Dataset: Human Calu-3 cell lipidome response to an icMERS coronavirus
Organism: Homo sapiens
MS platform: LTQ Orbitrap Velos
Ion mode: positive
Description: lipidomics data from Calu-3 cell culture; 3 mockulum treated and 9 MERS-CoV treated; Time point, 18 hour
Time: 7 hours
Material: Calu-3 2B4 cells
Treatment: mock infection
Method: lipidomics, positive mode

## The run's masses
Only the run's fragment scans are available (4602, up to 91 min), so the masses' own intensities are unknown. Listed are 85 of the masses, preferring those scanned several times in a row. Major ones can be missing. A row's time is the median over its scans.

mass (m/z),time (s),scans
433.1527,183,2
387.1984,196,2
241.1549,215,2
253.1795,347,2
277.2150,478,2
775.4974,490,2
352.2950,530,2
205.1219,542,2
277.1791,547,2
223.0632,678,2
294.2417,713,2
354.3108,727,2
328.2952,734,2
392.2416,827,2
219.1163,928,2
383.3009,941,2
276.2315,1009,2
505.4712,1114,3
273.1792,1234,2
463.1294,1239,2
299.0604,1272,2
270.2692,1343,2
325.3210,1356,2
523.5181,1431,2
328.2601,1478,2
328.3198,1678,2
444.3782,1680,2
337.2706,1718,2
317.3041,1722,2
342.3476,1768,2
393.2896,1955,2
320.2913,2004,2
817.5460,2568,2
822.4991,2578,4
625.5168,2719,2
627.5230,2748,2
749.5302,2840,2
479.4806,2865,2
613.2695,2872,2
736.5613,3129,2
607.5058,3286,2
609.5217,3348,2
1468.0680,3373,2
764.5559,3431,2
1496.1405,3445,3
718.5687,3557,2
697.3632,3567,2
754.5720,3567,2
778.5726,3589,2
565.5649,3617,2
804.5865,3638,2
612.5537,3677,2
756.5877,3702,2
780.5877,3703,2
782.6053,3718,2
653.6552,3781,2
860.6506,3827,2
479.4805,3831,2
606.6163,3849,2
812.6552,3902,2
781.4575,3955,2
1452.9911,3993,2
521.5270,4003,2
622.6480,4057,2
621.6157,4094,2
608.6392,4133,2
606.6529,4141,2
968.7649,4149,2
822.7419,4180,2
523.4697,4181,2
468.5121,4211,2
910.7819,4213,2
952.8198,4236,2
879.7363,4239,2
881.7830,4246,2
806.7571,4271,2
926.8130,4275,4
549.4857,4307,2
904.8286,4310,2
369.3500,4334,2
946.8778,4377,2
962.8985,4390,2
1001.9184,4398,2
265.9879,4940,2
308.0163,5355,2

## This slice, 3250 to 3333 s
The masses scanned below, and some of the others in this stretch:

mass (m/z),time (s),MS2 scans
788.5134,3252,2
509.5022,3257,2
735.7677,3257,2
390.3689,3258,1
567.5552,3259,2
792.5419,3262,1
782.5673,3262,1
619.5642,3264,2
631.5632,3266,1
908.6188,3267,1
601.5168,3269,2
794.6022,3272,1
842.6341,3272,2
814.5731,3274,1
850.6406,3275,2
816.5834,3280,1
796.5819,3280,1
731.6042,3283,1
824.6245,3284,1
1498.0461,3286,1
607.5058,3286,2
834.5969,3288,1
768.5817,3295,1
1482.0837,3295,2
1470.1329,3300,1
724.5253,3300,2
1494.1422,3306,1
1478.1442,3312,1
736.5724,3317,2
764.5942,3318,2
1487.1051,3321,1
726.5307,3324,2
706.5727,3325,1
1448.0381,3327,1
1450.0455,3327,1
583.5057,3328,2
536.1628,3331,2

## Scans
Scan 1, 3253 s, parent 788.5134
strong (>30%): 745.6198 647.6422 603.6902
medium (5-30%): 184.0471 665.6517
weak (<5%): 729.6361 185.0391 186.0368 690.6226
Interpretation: Ion formula probably C43H76NNaO8P+. This scan alone may not settle the call. Some main peaks are unassigned, so the spectrum may be mixed.

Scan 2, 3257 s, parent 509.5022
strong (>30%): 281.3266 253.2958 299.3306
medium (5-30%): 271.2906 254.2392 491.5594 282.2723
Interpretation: Ion formula C32H65N2O2+; adduct and structure open. This scan alone may not settle the call. Some main peaks are unassigned, so the spectrum may be mixed.

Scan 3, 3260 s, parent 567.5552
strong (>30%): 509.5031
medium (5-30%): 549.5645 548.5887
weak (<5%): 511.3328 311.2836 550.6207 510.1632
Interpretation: Likely inorganic or metal-containing ion. This scan alone may not settle the call.

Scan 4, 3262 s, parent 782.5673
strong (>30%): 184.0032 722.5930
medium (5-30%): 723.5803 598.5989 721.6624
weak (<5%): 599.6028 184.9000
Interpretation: Likely formula C44H80NO8P ([M+H]+, ion C44H81NO8P+). This scan alone may not settle the call.

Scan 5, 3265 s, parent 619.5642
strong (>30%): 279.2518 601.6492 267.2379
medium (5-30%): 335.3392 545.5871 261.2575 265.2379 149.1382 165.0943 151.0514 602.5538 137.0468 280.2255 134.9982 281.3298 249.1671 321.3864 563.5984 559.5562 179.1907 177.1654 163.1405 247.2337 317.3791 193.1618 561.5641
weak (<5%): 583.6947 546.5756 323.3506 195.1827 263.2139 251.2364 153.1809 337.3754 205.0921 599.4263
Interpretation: Ion formula C40H75O4+; adduct and structure open. This scan alone may not settle the call.

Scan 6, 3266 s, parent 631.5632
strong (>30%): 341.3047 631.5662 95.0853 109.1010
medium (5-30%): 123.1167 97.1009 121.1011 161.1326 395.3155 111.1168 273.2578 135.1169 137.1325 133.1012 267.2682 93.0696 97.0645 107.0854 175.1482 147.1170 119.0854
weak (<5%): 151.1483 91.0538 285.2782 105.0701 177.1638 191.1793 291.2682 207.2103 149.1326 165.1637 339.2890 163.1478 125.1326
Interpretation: Likely formula C41H76O5 ([M+H-H2O]+, ion C41H75O4+).
Peak formulas, by exact mass: m/z 91.0538 C7H7+; m/z 93.0696 C7H9+; m/z 95.0853 C7H11+; m/z 97.0645 C6H9O+; m/z 97.1009 C7H13+; m/z 107.0854 C8H11+; m/z 109.1010 C8H13+; m/z 111.1168 C8H15+; m/z 119.0854 C9H11+; m/z 121.1011 C9H13+; m/z 123.1167 C9H15+; m/z 133.1012 C10H13+; m/z 135.1169 C10H15+; m/z 137.1325 C10H17+; m/z 147.1170 C11H15+; m/z 151.1483 C11H19+; m/z 161.1326 C12H17+; m/z 175.1482 C13H19+; m/z 267.2682 C18H35O+; m/z 273.2578 C20H33+; m/z 341.3047 C21H41O3+; m/z 395.3155 C24H43O4+; m/z 631.5662 C41H75O4+ precursor

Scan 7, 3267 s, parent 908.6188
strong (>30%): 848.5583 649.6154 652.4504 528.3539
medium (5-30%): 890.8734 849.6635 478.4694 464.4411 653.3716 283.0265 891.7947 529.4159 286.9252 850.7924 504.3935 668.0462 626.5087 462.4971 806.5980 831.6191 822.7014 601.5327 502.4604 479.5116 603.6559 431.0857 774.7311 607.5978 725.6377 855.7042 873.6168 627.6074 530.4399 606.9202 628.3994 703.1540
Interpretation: Ion formula probably C47H91NO13P+. This scan alone may not settle the call.

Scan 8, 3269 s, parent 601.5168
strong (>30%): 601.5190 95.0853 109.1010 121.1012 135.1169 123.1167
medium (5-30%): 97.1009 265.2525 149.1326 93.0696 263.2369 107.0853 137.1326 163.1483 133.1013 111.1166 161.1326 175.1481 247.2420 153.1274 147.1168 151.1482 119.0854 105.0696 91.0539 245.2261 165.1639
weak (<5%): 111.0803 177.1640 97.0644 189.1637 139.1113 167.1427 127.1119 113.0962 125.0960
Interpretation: Likely formula C39H70O5 ([M+H-H2O]+, ion C39H69O4+).
Peak formulas, by exact mass: m/z 91.0539 C7H7+; m/z 93.0696 C7H9+; m/z 95.0853 C7H11+; m/z 97.0644 C6H9O+; m/z 97.1009 C7H13+; m/z 105.0696 C8H9+; m/z 107.0853 C8H11+; m/z 109.1010 C8H13+; m/z 111.0803 C7H11O+; m/z 111.1166 C8H15+; m/z 119.0854 C9H11+; m/z 121.1012 C9H13+; m/z 123.1167 C9H15+; m/z 133.1013 C10H13+; m/z 135.1169 C10H15+; m/z 137.1326 C10H17+; m/z 147.1168 C11H15+; m/z 149.1326 C11H17+; m/z 151.1482 C11H19+; m/z 153.1274 C10H17O+; m/z 161.1326 C12H17+; m/z 163.1483 C12H19+; m/z 165.1639 C12H21+; m/z 175.1481 C13H19+; m/z 177.1640 C13H21+; m/z 189.1637 C14H21+; m/z 245.2261 C18H29+; m/z 247.2420 C18H31+; m/z 263.2369 C18H31O+; m/z 265.2525 C18H33O+; m/z 601.5190 C39H69O4+ precursor

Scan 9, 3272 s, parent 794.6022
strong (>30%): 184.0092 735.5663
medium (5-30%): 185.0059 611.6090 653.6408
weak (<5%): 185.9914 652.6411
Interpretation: Ion formula probably C46H85NO7P+. This scan alone may not settle the call.

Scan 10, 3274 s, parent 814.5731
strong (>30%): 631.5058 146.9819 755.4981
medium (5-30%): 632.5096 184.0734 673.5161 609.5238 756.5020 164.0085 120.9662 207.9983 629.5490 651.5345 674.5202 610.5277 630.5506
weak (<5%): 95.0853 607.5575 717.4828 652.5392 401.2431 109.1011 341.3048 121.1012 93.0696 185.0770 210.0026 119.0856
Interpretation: Likely the lipid PC O-38:6 (C46H82NO7P, [M+Na]+).
Peak formulas, by exact mass: m/z 95.0853 C7H11+; m/z 146.9819 C2H5NaO4P+; m/z 164.0085 C2H8NNaO4P+; m/z 207.9983 C3H8NNaO6P+; m/z 755.4981 C43H73NaO7P+ (C3H9N lost)

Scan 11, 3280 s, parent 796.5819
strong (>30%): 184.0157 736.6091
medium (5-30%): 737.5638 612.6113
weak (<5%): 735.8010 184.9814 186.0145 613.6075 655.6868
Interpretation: Ion formula probably C45H83NO8P+.
Peak formulas, by exact mass: m/z 184.0157 C7H7NO3P+

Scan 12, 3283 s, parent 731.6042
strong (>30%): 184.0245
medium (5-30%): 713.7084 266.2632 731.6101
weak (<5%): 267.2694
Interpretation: Ion formula C41H84N2O6P+; adduct and structure open.

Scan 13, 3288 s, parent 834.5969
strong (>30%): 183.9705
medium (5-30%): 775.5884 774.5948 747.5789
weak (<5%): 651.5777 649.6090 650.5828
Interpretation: Ion formula probably C48H85NO8P+. This scan alone may not settle the call. Some main peaks are unassigned, so the spectrum may be mixed.

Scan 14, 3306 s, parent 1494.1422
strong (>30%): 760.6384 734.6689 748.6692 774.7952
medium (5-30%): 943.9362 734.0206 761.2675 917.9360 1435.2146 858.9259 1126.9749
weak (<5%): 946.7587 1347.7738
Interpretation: Ion formula probably C80H164N2NaO16P2+. Another ion of the same compound would help confirm this. Some main peaks are unassigned, so the spectrum may be mixed.

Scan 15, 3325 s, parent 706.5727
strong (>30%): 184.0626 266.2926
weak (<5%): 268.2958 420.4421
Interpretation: Ion formula probably C39H81NO7P+. This scan alone may not settle the call. Some main peaks are unassigned, so the spectrum may be mixed.

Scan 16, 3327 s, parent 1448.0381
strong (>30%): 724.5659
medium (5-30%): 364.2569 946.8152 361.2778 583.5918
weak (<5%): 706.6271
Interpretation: Ion formula probably C82H149N2O14P2+. Another ion of the same compound would help confirm this. Some main peaks are unassigned, so the spectrum may be mixed.

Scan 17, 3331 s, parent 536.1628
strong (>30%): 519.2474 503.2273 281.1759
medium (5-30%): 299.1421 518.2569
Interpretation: Likely siloxane background ion. This scan alone may not settle the call.

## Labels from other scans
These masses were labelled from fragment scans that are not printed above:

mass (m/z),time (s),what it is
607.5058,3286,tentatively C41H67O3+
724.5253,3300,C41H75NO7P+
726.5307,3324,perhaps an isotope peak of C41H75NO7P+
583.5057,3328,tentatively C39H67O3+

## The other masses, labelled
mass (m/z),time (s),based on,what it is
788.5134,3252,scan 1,tentatively C43H76NNaO8P+ (the spectrum may be mixed)
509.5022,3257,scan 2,probably C32H65N2O2+ (the spectrum may be mixed)
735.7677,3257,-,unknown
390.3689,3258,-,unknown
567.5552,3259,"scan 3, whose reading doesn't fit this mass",unknown
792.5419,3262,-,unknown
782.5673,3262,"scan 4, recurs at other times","probably C44H80NO8P [M+H]+ (perhaps background, or a peak's tail)"
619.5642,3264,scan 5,probably C40H75O4+
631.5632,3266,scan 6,probably C41H76O5 [M+H-H2O]+
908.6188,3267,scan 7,tentatively C47H91NO13P+
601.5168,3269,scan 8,probably C39H70O5 [M+H-H2O]+
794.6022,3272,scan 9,tentatively C46H85NO7P+
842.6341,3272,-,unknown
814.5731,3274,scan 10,"likely PC O-38:6, C46H82NO7P [M+Na]+"
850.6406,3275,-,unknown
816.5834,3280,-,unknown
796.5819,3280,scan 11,tentatively C45H83NO8P+
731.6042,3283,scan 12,probably C41H84N2O6P+
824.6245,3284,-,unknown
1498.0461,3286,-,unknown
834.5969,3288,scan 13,tentatively C48H85NO8P+ (the spectrum may be mixed)
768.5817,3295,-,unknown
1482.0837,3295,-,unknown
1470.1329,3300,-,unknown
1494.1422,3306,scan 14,tentatively C80H164N2NaO16P2+ (the spectrum may be mixed)
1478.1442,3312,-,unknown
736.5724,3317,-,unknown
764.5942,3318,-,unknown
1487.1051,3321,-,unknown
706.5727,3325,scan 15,tentatively C39H81NO7P+ (the spectrum may be mixed)
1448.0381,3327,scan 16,tentatively C82H149N2O14P2+ (the spectrum may be mixed)
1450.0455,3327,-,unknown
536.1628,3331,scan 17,probably a siloxane background ion